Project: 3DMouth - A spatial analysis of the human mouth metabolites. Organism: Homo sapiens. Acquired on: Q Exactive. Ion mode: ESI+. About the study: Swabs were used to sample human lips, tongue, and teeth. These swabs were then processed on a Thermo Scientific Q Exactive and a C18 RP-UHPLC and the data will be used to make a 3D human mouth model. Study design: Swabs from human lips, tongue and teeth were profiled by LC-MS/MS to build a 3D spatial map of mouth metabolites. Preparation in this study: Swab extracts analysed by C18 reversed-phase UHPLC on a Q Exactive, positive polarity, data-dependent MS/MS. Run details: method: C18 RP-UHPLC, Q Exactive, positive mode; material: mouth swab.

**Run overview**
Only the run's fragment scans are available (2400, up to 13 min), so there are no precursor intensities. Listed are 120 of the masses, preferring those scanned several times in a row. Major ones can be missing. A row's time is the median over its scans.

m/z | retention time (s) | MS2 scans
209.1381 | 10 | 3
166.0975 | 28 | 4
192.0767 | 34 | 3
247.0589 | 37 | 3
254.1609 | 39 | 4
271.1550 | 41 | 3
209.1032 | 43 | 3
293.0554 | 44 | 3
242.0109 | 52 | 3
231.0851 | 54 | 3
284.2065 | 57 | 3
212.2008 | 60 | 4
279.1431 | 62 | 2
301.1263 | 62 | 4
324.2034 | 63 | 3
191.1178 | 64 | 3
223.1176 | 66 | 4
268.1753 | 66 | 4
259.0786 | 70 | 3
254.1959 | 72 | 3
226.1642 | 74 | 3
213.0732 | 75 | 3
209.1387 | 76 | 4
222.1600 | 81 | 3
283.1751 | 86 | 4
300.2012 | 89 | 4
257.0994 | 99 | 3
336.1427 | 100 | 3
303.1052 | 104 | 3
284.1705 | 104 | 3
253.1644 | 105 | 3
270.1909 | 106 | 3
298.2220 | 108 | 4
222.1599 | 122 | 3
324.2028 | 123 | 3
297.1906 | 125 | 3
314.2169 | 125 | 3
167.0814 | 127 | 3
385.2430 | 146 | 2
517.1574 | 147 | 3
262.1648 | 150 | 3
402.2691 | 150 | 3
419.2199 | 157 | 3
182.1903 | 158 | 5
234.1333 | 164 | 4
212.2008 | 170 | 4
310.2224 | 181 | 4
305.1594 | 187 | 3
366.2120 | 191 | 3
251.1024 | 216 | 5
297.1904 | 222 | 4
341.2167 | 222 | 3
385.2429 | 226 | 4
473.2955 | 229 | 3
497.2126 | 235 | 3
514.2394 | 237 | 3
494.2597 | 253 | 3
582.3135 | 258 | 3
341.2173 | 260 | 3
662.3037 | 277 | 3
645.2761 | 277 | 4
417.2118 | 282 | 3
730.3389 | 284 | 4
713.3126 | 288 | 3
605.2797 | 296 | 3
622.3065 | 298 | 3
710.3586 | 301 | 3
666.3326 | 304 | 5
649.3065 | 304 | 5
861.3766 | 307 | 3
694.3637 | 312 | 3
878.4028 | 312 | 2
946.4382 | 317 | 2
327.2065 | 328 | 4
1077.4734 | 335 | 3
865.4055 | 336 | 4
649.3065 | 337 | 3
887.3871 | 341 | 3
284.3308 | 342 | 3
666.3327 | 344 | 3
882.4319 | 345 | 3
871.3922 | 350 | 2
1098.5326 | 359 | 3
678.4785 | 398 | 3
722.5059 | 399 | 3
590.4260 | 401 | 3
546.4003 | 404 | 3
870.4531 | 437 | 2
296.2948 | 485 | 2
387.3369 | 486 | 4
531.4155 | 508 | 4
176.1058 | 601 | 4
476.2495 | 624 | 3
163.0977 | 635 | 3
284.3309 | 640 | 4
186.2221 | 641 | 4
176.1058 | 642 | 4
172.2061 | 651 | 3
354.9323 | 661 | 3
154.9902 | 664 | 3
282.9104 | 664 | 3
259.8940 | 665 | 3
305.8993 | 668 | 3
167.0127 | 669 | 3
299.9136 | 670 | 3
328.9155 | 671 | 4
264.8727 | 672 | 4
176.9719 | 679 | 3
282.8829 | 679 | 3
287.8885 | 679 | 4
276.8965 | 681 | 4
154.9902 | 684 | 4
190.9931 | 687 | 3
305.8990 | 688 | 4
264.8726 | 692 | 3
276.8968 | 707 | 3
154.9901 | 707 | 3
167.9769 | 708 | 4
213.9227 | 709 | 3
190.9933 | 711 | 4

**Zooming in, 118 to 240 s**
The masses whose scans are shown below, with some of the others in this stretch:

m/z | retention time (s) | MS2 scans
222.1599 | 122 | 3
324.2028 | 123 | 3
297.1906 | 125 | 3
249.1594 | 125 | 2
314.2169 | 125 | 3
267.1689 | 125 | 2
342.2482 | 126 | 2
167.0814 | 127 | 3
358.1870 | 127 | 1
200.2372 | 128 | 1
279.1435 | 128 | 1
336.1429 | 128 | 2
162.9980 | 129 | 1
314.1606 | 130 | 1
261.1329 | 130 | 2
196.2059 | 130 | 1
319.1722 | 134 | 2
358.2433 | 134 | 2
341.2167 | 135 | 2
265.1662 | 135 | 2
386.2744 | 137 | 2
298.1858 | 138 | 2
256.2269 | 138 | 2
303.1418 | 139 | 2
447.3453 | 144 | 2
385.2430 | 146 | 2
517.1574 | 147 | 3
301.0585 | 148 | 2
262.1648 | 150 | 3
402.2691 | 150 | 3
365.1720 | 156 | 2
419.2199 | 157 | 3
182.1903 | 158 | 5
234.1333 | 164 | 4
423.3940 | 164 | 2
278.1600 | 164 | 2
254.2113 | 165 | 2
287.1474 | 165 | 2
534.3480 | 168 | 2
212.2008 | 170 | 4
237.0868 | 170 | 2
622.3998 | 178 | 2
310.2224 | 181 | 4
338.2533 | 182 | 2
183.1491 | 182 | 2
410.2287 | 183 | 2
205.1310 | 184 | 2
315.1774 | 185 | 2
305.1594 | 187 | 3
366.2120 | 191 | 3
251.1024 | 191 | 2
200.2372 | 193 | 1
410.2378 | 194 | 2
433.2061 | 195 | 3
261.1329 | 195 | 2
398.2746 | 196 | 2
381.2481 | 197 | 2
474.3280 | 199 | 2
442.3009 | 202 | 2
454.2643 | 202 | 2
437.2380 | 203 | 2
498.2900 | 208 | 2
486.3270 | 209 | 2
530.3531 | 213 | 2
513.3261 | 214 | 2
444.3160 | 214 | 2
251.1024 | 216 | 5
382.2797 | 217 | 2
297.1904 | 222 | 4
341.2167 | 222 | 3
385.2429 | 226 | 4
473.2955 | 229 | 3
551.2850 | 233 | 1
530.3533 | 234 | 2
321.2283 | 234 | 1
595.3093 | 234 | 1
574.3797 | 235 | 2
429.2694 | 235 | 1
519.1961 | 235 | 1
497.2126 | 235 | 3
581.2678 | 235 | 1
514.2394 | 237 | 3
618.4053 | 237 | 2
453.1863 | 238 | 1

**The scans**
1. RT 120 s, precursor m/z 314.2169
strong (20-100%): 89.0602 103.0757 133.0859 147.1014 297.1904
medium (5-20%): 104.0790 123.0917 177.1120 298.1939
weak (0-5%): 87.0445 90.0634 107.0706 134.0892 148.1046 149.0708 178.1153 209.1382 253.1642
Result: C13H32NO7+; most likely C13H28O7 as [M+NH4]+. No structure assigned. Confidence 1.00. Likely class: Organooxygen compounds.
Peak assignments:
  m/z 89.0602 C4H9O2+
  m/z 103.0757 C5H11O2+
  m/z 147.1014 C7H15O3+
  m/z 297.1904 C13H29O7+
Possible structures for C13H28O7 [M+NH4]+ (probability):
  50% hexaethylene glycol monomethyl ether, COCCOCCOCCOCCOCCOCCO
  50% other

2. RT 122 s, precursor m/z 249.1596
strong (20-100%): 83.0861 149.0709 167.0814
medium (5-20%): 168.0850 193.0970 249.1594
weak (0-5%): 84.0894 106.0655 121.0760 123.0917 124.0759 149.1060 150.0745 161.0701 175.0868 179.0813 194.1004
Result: C14H21N2O2+; most likely C14H20N2O2 as [M+H]+. No structure assigned. Confidence 0.93. Likely class: Benzene and substituted derivatives.
Peak assignments:
  m/z 83.0861 C6H11+
  m/z 149.0709 C8H9N2O+
  m/z 167.0814 C8H11N2O2+
  m/z 193.0970 C10H13N2O2+
  m/z 249.1594 precursor

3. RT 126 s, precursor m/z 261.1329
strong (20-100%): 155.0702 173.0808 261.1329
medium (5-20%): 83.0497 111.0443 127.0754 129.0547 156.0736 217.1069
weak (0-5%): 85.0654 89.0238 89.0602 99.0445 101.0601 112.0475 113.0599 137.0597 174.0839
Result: Likely magnesium adduct ion: MgC12H19N3O2+. Confidence 0.65.

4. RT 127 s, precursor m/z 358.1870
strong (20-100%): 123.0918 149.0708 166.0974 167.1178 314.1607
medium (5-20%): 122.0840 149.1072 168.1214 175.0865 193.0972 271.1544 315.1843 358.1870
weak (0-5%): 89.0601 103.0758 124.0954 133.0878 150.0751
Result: C18H24N5O3+; most likely C18H23N5O3 as [M+H]+. No structure assigned. Confidence 0.87.
Peak assignments:
  m/z 103.0758 C5H11O2+
  m/z 123.0918 C7H11N2+
  m/z 149.0708 C8H9N2O+
  m/z 149.1072 C9H13N2+
  m/z 166.0974 C8H12N3O+
  m/z 167.1178 C9H15N2O+
  m/z 175.0865 C10H11N2O+
  m/z 193.0972 C10H13N2O2+
  m/z 271.1544 C15H19N4O+
  m/z 314.1607 C16H20N5O2+
  m/z 315.1843 C17H23N4O2+
  m/z 358.1870 precursor

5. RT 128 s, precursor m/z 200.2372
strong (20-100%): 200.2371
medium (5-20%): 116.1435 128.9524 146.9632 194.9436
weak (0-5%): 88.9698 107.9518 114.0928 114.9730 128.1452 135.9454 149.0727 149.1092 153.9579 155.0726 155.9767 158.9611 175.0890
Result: Ion formula probably C13H30N+.

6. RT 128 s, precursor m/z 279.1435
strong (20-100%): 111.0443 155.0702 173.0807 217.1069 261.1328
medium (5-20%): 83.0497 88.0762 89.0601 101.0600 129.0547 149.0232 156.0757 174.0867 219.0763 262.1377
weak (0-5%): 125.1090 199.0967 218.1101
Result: [M+H]+ of C12H22O7; a weak lead is O=C(CCCCC(=O)OCCOCCO)OCCO or something close to it. Confidence 0.52. Likely class: Fatty Acyls.
Peak assignments:
  m/z 83.0497 C5H7O+
  m/z 89.0601 C4H9O2+
  m/z 101.0600 C5H9O2+
  m/z 111.0443 C6H7O2+
  m/z 129.0547 C6H9O3+
  m/z 149.0232 C8H5O3+
  m/z 199.0967 C10H15O4+
  m/z 217.1069 C10H17O5+
  m/z 261.1328 C12H21O6+
Possible structures for C12H22O7 [M+H]+ (probability):
  27% O=C(CCCCC(=O)OCCOCCO)OCCO
  3% 6-[2-[2-(2-hydroxyethoxy)ethoxy]ethoxy]-6-oxohexanoic acid, O=C(O)CCCCC(=O)OCCOCCOCCO
  70% other

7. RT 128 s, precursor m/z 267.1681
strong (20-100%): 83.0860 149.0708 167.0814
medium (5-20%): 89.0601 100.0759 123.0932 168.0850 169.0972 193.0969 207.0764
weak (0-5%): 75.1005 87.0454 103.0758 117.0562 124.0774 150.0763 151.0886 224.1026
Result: Ion formula probably C14H23N2O3+. Confidence 0.86.
Peak assignments:
  m/z 83.0860 C6H11+
  m/z 100.0759 C5H10NO+
  m/z 103.0758 C5H11O2+
  m/z 117.0562 C5H9O3+
  m/z 123.0932 C7H11N2+
  m/z 149.0708 C8H9N2O+
  m/z 167.0814 C8H11N2O2+
  m/z 169.0972 C8H13N2O2+
  m/z 193.0969 C10H13N2O2+

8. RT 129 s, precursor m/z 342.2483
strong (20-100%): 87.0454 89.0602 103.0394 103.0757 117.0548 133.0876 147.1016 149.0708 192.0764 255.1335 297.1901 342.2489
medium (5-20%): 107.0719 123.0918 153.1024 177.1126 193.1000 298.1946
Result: Ion formula probably C15H36NO7+. A better scan would help confirm this. Confidence 0.73.
Peak assignments:
  m/z 87.0454 C4H7O2+
  m/z 89.0602 C4H9O2+
  m/z 103.0394 C4H7O3+
  m/z 103.0757 C5H11O2+
  m/z 107.0719 C4H11O3+
  m/z 117.0548 C5H9O3+
  m/z 147.1016 C7H15O3+
  m/z 177.1126 C8H17O4+
  m/z 297.1901 C13H29O7+
  m/z 342.2489 precursor

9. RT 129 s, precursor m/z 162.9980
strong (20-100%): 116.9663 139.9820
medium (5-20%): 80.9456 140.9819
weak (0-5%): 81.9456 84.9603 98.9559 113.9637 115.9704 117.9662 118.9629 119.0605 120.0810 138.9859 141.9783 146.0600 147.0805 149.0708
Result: Reads as inorganic or metal-containing ion. Confidence 0.80.

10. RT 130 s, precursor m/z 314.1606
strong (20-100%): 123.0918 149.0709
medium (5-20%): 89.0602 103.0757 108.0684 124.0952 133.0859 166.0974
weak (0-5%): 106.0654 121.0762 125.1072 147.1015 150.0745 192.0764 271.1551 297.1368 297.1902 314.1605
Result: Ion formula probably C16H20N5O2+. Confidence 0.75.
Peak assignments:
  m/z 103.0757 C5H11O2+
  m/z 106.0654 C7H8N+
  m/z 123.0918 C7H11N2+
  m/z 149.0709 C8H9N2O+
  m/z 166.0974 C8H12N3O+
  m/z 314.1605 precursor

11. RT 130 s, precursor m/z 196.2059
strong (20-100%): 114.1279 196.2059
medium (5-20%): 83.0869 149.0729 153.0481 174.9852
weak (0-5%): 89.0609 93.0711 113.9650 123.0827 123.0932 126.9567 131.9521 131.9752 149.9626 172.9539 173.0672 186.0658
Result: [M+H]+ of C13H25N; probably N,N-Dicyclohexylmethylamine, CN(C1CCCCC1)C1CCCCC1 or a near isomer.

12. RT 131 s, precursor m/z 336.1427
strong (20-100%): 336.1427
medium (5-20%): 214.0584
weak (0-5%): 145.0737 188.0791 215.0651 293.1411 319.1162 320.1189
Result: C16H19N5NaO2+; most likely C16H19N5O2 as [M+Na]+. No structure assigned. Confidence 0.82.
Peak assignments:
  m/z 188.0791 C8H11N3NaO+
  m/z 214.0584 C9H9N3NaO2+
  m/z 293.1411 C15H18N4NaO+
  m/z 319.1162 C16H16N4NaO2+
  m/z 336.1427 precursor

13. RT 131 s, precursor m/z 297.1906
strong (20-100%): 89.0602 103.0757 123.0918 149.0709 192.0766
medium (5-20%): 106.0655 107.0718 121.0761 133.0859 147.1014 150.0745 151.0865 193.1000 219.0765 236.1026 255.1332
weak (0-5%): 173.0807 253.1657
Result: Elutes with scan 1, and together they fit one molecule, C13H28O7, as [M+NH4]+ there and [M+H]+ here. That would make the ion C13H29O7+.

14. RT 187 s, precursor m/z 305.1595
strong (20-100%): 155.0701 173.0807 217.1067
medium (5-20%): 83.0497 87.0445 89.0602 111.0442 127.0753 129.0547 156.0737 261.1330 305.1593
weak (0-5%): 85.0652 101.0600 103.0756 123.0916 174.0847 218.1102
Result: C14H25O7+; most likely C14H24O7 as [M+H]+. No structure assigned. Confidence 0.87.
Peak assignments:
  m/z 83.0497 C5H7O+
  m/z 87.0445 C4H7O2+
  m/z 89.0602 C4H9O2+
  m/z 101.0600 C5H9O2+
  m/z 103.0756 C5H11O2+
  m/z 111.0442 C6H7O2+
  m/z 127.0753 C7H11O2+
  m/z 129.0547 C6H9O3+
  m/z 217.1067 C10H17O5+
  m/z 261.1330 C12H21O6+
  m/z 305.1593 precursor
Possible structures (probability):
  37% 1,4,7,10,13-pentaoxacyclononadecane-14,19-dione, O=C1CCCCC(=O)OCCOCCOCCOCCO1 as [M+H]+
  8% bis[2-(2-hydroxyethoxy)ethyl] hexanedioate, O=C(CCCCC(=O)OCCOCCO)OCCOCCO as [M+H-H2O]+
  55% other

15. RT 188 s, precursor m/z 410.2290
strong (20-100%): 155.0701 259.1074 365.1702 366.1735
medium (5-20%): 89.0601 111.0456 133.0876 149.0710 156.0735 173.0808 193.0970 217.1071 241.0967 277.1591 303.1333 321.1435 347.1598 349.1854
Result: Ion formula probably C20H32N3O6+. Confidence 0.53.
Peak assignments:
  m/z 89.0601 C4H9O2+
  m/z 111.0456 C6H7O2+
  m/z 149.0710 C8H9N2O+
  m/z 193.0970 C10H13N2O2+
  m/z 217.1071 C10H17O5+
  m/z 321.1435 C16H21N2O5+
  m/z 347.1598 C18H23N2O5+
  m/z 365.1702 C18H25N2O6+

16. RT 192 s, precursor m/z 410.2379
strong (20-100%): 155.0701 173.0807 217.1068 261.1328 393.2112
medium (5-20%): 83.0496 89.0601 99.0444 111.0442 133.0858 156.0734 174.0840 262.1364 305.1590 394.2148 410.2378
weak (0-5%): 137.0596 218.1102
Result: C18H36NO9+; most likely C18H32O9 as [M+NH4]+. No structure assigned. Confidence 0.89.
Peak assignments:
  m/z 83.0496 C5H7O+
  m/z 89.0601 C4H9O2+
  m/z 99.0444 C5H7O2+
  m/z 111.0442 C6H7O2+
  m/z 137.0596 C8H9O2+
  m/z 217.1068 C10H17O5+
  m/z 261.1328 C12H21O6+
  m/z 305.1590 C14H25O7+
  m/z 393.2112 C18H33O9+
  m/z 410.2378 precursor
Possible structures for C18H32O9 [M+NH4]+ (probability):
  12% O=C1CCCCC(=O)OCCOCCOCCOCCOCCOCCO1 (in silico)
  88% other

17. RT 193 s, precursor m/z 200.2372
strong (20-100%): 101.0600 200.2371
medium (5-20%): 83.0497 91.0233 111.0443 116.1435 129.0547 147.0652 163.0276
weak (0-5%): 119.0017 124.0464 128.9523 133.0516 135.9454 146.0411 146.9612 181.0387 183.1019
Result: Ion formula probably C13H30N+.

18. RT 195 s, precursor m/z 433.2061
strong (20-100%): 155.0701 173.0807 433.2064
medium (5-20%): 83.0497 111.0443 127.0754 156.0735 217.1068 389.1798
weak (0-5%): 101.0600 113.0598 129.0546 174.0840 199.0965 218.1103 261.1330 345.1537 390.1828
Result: [M+H]+ of C20H32O10; best candidate, uncertain: 1,4,7,14,17,20-hexaoxacyclohexacosane-8,13,21,26-tetrone, O=C1CCCCC(=O)OCCOCCOC(=O)CCCCC(=O)OCCOCCO1. Confidence 0.67. Likely class: Carboxylic acids and derivatives.
Peak assignments:
  m/z 83.0497 C5H7O+
  m/z 111.0443 C6H7O2+
  m/z 127.0754 C7H11O2+
  m/z 129.0546 C6H9O3+
  m/z 217.1068 C10H17O5+
  m/z 389.1798 C18H29O9+
  m/z 433.2064 precursor
Possible structures for C20H32O10 [M+H]+ (probability):
  67% 1,4,7,14,17,20-hexaoxacyclohexacosane-8,13,21,26-tetrone, O=C1CCCCC(=O)OCCOCCOC(=O)CCCCC(=O)OCCOCCO1
  33% other

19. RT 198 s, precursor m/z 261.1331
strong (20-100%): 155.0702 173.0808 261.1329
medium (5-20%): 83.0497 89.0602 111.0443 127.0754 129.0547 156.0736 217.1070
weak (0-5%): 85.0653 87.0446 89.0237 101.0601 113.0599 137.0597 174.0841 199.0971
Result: Ion formula probably C12H21O6+. May be an in-source fragment. Confidence 0.89.
Peak assignments:
  m/z 83.0497 C5H7O+
  m/z 89.0602 C4H9O2+
  m/z 111.0443 C6H7O2+
  m/z 113.0599 C6H9O2+
  m/z 127.0754 C7H11O2+
  m/z 129.0547 C6H9O3+
  m/z 217.1070 C10H17O5+
  m/z 261.1329 precursor

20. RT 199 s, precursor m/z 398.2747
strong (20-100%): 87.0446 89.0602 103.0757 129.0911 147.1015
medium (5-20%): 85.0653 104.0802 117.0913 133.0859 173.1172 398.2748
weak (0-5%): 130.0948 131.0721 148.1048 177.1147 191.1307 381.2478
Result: [M+NH4]+ of C18H36O8; best candidate, uncertain: C=CCOCCOCCOCCOCCOCCOCCOCCOC. Confidence 0.69.
Peak assignments:
  m/z 85.0653 C5H9O+
  m/z 87.0446 C4H7O2+
  m/z 89.0602 C4H9O2+
  m/z 103.0757 C5H11O2+
  m/z 117.0913 C6H13O2+
  m/z 129.0911 C7H13O2+
  m/z 147.1015 C7H15O3+
  m/z 173.1172 C9H17O3+
  m/z 398.2748 precursor
Possible structures for C18H36O8 [M+NH4]+ (probability):
  69% C=CCOCCOCCOCCOCCOCCOCCOCCOC
  31% other

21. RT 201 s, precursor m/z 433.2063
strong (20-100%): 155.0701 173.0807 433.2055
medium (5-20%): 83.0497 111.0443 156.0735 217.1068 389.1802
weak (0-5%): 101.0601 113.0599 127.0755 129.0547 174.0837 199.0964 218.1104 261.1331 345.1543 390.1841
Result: [M+H]+ of C20H32O10; best candidate, uncertain: 1,4,7,14,17,20-hexaoxacyclohexacosane-8,13,21,26-tetrone, O=C1CCCCC(=O)OCCOCCOC(=O)CCCCC(=O)OCCOCCO1. Confidence 0.67. Likely class: Carboxylic acids and derivatives.
Peak assignments:
  m/z 83.0497 C5H7O+
  m/z 111.0443 C6H7O2+
  m/z 127.0755 C7H11O2+
  m/z 217.1068 C10H17O5+
  m/z 389.1802 C18H29O9+
  m/z 433.2055 precursor
Possible structures for C20H32O10 [M+H]+ (probability):
  67% 1,4,7,14,17,20-hexaoxacyclohexacosane-8,13,21,26-tetrone, O=C1CCCCC(=O)OCCOCCOC(=O)CCCCC(=O)OCCOCCO1
  33% other

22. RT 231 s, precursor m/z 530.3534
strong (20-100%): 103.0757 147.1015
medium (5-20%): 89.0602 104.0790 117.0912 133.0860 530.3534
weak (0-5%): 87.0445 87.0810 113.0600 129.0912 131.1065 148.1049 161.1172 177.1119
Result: [M+NH4]+ of C24H48O11; best candidate, uncertain: C=CCOCCOCCOCCOCCOCCOCCOCCOCCOCCOCCOC. Confidence 0.55. Likely class: Organooxygen compounds.
Peak assignments:
  m/z 87.0445 C4H7O2+
  m/z 89.0602 C4H9O2+
  m/z 103.0757 C5H11O2+
  m/z 117.0912 C6H13O2+
  m/z 147.1015 C7H15O3+
  m/z 530.3534 precursor
Possible structures for C24H48O11 [M+NH4]+ (probability):
  55% C=CCOCCOCCOCCOCCOCCOCCOCCOCCOCCOCCOC
  3% C=COCCCOCCOCCOCCOCCOCCOCCOCCOCCOCCOC
  42% other

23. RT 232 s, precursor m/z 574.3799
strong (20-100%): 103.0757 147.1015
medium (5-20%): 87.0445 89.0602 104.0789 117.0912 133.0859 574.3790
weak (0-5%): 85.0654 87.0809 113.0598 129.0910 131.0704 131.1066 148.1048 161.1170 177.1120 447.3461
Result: [M+NH4]+ of C26H52O12; best candidate, uncertain: C=CCOCCOCCOCCOCCOCCOCCOCCOCCOCCOCCOCCOC. Confidence 0.50. Likely class: Organooxygen compounds.
Peak assignments:
  m/z 87.0445 C4H7O2+
  m/z 89.0602 C4H9O2+
  m/z 103.0757 C5H11O2+
  m/z 117.0912 C6H13O2+
  m/z 147.1015 C7H15O3+
  m/z 574.3790 precursor
Possible structures for C26H52O12 [M+NH4]+ (probability):
  50% C=CCOCCOCCOCCOCCOCCOCCOCCOCCOCCOCCOCCOC
  6% COCCOCCOCCOCCOCCOCCOCCOCCOCCOCCOC1CCCCO1
  5% COCCOCCOCCOCCOCCOCCOCCOCCOCCOCCC(=O)OC(C)(C)C
  39% other

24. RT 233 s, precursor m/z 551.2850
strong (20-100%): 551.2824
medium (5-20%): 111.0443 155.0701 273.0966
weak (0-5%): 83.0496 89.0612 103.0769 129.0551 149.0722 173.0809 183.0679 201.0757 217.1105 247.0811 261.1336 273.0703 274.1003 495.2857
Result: Appears at about the same time as scan 22, and together they fit one molecule, C24H48O11, as [M+NH4]+ there and [M+K]+ here. That would make the ion C24H48KO11+.
Peak assignments:
  m/z 83.0496 C5H7O+
  m/z 89.0612 C4H9O2+
  m/z 103.0769 C5H11O2+
  m/z 111.0443 C6H7O2+
  m/z 129.0551 C6H9O3+
  m/z 149.0722 C8H14K+
  m/z 183.0679 C9H11O4+
  m/z 201.0757 C9H13O5+
  m/z 247.0811 C10H15O7+
  m/z 261.1336 C12H21O6+
  m/z 273.0966 C12H17O7+
  m/z 551.2824 precursor

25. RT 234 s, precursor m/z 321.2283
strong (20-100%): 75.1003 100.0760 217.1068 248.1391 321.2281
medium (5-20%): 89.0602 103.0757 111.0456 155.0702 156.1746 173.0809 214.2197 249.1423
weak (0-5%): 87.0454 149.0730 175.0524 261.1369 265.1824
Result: [M+H]+ of C17H28N4O2; a weak lead is CCN(CC)C(=O)Nc1ccc(C)c(NC(=O)N(CC)CC)c1 or something close to it. Confidence 0.51.
Peak assignments:
  m/z 87.0454 C4H7O2+
  m/z 100.0760 C5H10NO+
  m/z 103.0757 C5H11O2+
  m/z 111.0456 C6H7O2+
  m/z 149.0730 C8H9N2O+
  m/z 156.1746 C10H22N+
  m/z 175.0524 C9H7N2O2+
  m/z 248.1391 C13H18N3O2+
  m/z 321.2281 precursor
Possible structures for C17H28N4O2 [M+H]+ (probability):
  31% CCN(CC)C(=O)Nc1ccc(C)c(NC(=O)N(CC)CC)c1
  4% CCN(CC)C(=O)Nc1cccc(NC(=O)N(CC)CC)c1C
  65% other

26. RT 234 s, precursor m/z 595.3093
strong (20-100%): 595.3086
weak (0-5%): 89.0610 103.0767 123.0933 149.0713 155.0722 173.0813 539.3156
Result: Comes out with scan 23, and the two masses fit one molecule, C26H52O12, as [M+NH4]+ there and [M+K]+ here. The ion is then C26H52KO12+.
Peak assignments:
  m/z 89.0610 C4H9O2+
  m/z 103.0767 C5H11O2+
  m/z 149.0713 C8H14K+
  m/z 595.3086 precursor

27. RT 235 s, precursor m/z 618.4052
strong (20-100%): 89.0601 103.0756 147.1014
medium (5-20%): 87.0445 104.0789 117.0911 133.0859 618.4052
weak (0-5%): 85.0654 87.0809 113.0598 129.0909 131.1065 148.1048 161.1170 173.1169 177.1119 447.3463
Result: [M+NH4]+ of C28H56O13; best candidate, uncertain: C=CCOCCOCCOCCOCCOCCOCCOCCOCCOCCOCCOCCOCCOC. Confidence 0.57.
Peak assignments:
  m/z 87.0445 C4H7O2+
  m/z 89.0601 C4H9O2+
  m/z 103.0756 C5H11O2+
  m/z 117.0911 C6H13O2+
  m/z 147.1014 C7H15O3+
  m/z 618.4052 precursor
Possible structures for C28H56O13 [M+NH4]+ (probability):
  57% C=CCOCCOCCOCCOCCOCCOCCOCCOCCOCCOCCOCCOCCOC
  5% COCCOCCOCCOCCOCCOCCOCCOCCOCCOCCOCCOC1CCCCO1
  3% C=COCCCOCCOCCOCCOCCOCCOCCOCCOCCOCCOCCOCCOC
  35% other

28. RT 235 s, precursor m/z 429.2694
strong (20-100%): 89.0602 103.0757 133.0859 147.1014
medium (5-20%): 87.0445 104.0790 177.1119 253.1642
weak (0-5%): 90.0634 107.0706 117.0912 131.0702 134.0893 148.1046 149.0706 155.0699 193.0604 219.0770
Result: Likely nonaethylene glycol monomethyl ether, COCCOCCOCCOCCOCCOCCOCCOCCOCCO (C19H40O10, [M+H]+). Confidence 0.76. Likely class: Organooxygen compounds.
Peak assignments:
  m/z 87.0445 C4H7O2+
  m/z 89.0602 C4H9O2+
  m/z 103.0757 C5H11O2+ (*CCOCCOC)
  m/z 147.1014 C7H15O3+ (*CCOCCOCCOC)
  m/z 177.1119 C8H17O4+
  m/z 253.1642 C11H25O6+
Possible structures for C19H40O10 [M+H]+ (probability):
  76% nonaethylene glycol monomethyl ether, COCCOCCOCCOCCOCCOCCOCCOCCOCCO
  24% other

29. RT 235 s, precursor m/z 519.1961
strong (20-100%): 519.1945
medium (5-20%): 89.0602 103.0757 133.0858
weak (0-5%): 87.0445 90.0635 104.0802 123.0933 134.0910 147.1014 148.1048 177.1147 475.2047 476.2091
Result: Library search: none. Formula: undetermined. Precursor loses CO2 to 475.2047. Low-mass fragments fit 123.0933 C7H11N2+, 89.0602 C4H9O2+, 87.0445 C4H7O2+.

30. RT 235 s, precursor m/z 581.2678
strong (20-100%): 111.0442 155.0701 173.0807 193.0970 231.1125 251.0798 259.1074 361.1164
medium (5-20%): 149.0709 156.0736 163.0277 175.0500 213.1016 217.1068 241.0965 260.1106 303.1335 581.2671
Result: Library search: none. Tentative formulas, best first: C35H37N2O6+ 0.13; C28H41N2O11+ 0.11.

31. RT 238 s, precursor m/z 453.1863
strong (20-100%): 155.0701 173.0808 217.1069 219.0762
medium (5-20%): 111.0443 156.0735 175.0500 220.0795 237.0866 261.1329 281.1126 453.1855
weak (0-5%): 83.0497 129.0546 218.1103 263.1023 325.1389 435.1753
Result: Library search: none. Tentative formulas, best first: C25H29N2O4S+ 0.23.

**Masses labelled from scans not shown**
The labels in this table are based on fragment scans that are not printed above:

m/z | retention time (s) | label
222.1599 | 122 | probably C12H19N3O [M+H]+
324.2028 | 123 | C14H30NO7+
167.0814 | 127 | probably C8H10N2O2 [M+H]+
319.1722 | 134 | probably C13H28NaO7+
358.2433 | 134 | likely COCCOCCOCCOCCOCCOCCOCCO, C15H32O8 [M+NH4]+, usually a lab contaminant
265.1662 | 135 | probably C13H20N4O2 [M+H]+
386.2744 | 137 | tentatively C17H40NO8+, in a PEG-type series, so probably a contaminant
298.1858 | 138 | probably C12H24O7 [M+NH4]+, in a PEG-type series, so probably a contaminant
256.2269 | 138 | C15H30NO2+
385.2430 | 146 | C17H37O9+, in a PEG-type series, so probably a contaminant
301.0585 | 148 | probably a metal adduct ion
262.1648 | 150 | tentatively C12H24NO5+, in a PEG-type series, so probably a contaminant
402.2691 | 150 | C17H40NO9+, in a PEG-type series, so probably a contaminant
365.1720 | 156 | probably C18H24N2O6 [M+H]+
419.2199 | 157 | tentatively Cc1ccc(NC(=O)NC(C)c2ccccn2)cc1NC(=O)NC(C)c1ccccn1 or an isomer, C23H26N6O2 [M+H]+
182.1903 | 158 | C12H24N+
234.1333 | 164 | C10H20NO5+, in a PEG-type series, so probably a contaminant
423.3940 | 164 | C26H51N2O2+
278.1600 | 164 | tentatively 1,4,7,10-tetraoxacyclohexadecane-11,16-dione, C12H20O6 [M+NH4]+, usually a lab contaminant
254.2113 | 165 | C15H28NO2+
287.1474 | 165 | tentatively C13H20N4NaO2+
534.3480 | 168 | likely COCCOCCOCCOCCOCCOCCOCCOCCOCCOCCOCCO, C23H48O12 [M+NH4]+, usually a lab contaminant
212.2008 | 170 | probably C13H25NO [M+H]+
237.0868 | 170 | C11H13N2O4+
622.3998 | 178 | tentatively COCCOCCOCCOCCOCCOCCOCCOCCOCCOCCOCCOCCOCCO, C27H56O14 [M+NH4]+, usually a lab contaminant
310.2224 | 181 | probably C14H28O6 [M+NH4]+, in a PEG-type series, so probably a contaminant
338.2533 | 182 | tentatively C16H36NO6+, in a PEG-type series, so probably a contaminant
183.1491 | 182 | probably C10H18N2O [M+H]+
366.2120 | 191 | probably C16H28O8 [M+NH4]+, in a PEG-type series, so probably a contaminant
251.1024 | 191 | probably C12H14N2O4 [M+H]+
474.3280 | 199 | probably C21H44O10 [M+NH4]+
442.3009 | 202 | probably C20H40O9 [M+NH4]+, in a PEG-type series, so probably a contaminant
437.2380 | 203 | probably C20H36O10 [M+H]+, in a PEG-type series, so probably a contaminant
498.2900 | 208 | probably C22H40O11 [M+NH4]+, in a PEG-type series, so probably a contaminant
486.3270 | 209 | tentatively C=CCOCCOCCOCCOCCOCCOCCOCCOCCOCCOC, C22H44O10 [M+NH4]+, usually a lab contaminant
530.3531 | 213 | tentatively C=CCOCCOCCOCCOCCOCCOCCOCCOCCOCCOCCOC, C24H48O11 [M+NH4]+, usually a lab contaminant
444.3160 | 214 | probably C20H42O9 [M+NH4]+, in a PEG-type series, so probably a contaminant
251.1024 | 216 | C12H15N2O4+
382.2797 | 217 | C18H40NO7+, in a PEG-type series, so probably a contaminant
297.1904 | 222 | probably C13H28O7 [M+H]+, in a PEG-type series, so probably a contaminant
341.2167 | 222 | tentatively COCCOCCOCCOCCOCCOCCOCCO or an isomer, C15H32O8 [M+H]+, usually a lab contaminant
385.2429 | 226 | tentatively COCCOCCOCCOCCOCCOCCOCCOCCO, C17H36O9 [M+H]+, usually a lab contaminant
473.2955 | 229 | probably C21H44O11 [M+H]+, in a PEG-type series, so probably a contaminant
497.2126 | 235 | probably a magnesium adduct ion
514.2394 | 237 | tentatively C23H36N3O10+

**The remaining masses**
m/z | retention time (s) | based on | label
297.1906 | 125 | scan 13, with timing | probably [M+H]+ of the molecule that gives 314.2169 (C13H28O7), in a PEG-type series, so probably a contaminant
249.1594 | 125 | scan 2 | probably C14H20N2O2 [M+H]+
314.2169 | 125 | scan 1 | probably C13H28O7 [M+NH4]+, in a PEG-type series, so probably a contaminant
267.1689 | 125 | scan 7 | tentatively C14H23N2O3+
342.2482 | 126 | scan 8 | tentatively C15H36NO7+, in a PEG-type series, so probably a contaminant
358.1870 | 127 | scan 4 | probably C18H23N5O3 [M+H]+
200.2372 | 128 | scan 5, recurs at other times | tentatively C13H30N+ (perhaps background, or a peak's tail)
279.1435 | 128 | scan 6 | tentatively O=C(CCCCC(=O)OCCOCCO)OCCO or an isomer, C12H22O7 [M+H]+, usually a lab contaminant
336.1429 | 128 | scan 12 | probably C16H19N5O2 [M+Na]+
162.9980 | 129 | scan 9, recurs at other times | probably an inorganic or metal-containing ion (perhaps background, or a peak's tail)
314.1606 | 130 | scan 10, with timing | probably [M+H]+ of the molecule that gives 336.1429 (C16H19N5O2)
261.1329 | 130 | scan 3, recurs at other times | probably a magnesium adduct ion (perhaps background, or a peak's tail)
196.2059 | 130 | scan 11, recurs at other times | likely N,N-Dicyclohexylmethylamine or an isomer, C13H25N [M+H]+, usually a lab contaminant (perhaps background, or a peak's tail)
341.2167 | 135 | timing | probably [M+H]+ of the molecule that gives 358.2433 (likely COCCOCCOCCOCCOCCOCCOCCO), usually a lab contaminant
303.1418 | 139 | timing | probably [M+Na]+ of the molecule that gives 298.1858 (C12H24O7), in a PEG-type series, so probably a contaminant
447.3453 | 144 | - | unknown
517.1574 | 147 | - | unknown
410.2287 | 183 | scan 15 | tentatively C20H32N3O6+
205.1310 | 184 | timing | probably [M+Na]+ of the molecule that gives 183.1491 (C10H18N2O)
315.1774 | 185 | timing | probably [M+Na]+ of the molecule that gives 310.2224 (C14H28O6), in a PEG-type series, so probably a contaminant
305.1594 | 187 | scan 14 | probably C14H24O7 [M+H]+, in a PEG-type series, so probably a contaminant
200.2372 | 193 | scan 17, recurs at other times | tentatively C13H30N+ (perhaps background, or a peak's tail)
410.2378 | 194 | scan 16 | probably C18H32O9 [M+NH4]+, in a PEG-type series, so probably a contaminant
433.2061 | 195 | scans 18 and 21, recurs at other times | tentatively 1,4,7,14,17,20-hexaoxacyclohexacosane-8,13,21,26-tetrone, C20H32O10 [M+H]+, usually a lab contaminant (perhaps background, or a peak's tail)
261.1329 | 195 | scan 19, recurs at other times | tentatively C12H21O6+ (perhaps background, or a peak's tail)
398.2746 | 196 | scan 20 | tentatively C=CCOCCOCCOCCOCCOCCOCCOCCOC, C18H36O8 [M+NH4]+, usually a lab contaminant
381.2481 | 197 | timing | probably [M+H]+ of the molecule that gives 398.2746 (tentatively C=CCOCCOCCOCCOCCOCCOCCOCCOC), usually a lab contaminant
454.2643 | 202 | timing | probably [M+NH4]+ of the molecule that gives 437.2380 (C20H36O10), in a PEG-type series, so probably a contaminant
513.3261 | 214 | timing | probably [M+H]+ of the molecule that gives 530.3531 (tentatively C=CCOCCOCCOCCOCCOCCOCCOCCOCCOCCOCCOC), usually a lab contaminant
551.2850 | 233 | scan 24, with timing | probably [M+K]+ of the molecule that gives 530.3533 (tentatively C=CCOCCOCCOCCOCCOCCOCCOCCOCCOCCOCCOC), usually a lab contaminant
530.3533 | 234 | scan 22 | tentatively C=CCOCCOCCOCCOCCOCCOCCOCCOCCOCCOCCOC, C24H48O11 [M+NH4]+, usually a lab contaminant
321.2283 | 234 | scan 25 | tentatively CCN(CC)C(=O)Nc1ccc(C)c(NC(=O)N(CC)CC)c1 or an isomer, C17H28N4O2 [M+H]+
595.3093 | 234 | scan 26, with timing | probably [M+K]+ of the molecule that gives 574.3797 (tentatively C=CCOCCOCCOCCOCCOCCOCCOCCOCCOCCOCCOCCOC), usually a lab contaminant
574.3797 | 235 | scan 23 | tentatively C=CCOCCOCCOCCOCCOCCOCCOCCOCCOCCOCCOCCOC, C26H52O12 [M+NH4]+, usually a lab contaminant
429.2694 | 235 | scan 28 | likely nonaethylene glycol monomethyl ether, C19H40O10 [M+H]+, usually a lab contaminant
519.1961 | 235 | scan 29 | unknown
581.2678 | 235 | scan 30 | unknown
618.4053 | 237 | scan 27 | tentatively C=CCOCCOCCOCCOCCOCCOCCOCCOCCOCCOCCOCCOCCOC, C28H56O13 [M+NH4]+, usually a lab contaminant
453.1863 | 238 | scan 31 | unknown

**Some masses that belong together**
- At 125 s, 2 masses probably come from one molecule, C13H28O7, in a PEG-type series, so probably a contaminant: 314.2169 [M+NH4]+ and 297.1906 [M+H]+.
- At 128 s, 2 masses probably come from one molecule, C16H19N5O2: 336.1429 [M+Na]+ and 314.1606 [M+H]+.
- At 134 s, 2 masses probably come from one molecule, likely COCCOCCOCCOCCOCCOCCOCCO (C15H32O8), usually a lab contaminant: 358.2433 [M+NH4]+ and 341.2167 [M+H]+.
- At 138 s, 2 masses probably come from one molecule, C12H24O7, in a PEG-type series, so probably a contaminant: 298.1858 [M+NH4]+ and 303.1418 [M+Na]+.
- At 181 s, 2 masses probably come from one molecule, C14H28O6, in a PEG-type series, so probably a contaminant: 310.2224 [M+NH4]+ and 315.1774 [M+Na]+.
- At 182 s, 2 masses probably come from one molecule, C10H18N2O: 183.1491 [M+H]+ and 205.1310 [M+Na]+.
- At 196 s, 2 masses probably come from one molecule, tentatively C=CCOCCOCCOCCOCCOCCOCCOCCOC (C18H36O8), usually a lab contaminant: 398.2746 [M+NH4]+ and 381.2481 [M+H]+.
- At 203 s, 2 masses probably come from one molecule, C20H36O10, in a PEG-type series, so probably a contaminant: 437.2380 [M+H]+ and 454.2643 [M+NH4]+.
- At 213 s, 2 masses probably come from one molecule, tentatively C=CCOCCOCCOCCOCCOCCOCCOCCOCCOCCOCCOC (C24H48O11), usually a lab contaminant: 530.3531 [M+NH4]+ and 513.3261 [M+H]+.
- At 234 s, 2 masses probably come from one molecule, tentatively C=CCOCCOCCOCCOCCOCCOCCOCCOCCOCCOCCOC (C24H48O11), usually a lab contaminant: 530.3533 [M+NH4]+ and 551.2850 [M+K]+.
- At 235 s, 2 masses probably come from one molecule, tentatively C=CCOCCOCCOCCOCCOCCOCCOCCOCCOCCOCCOCCOC (C26H52O12), usually a lab contaminant: 574.3797 [M+NH4]+ and 595.3093 [M+K]+.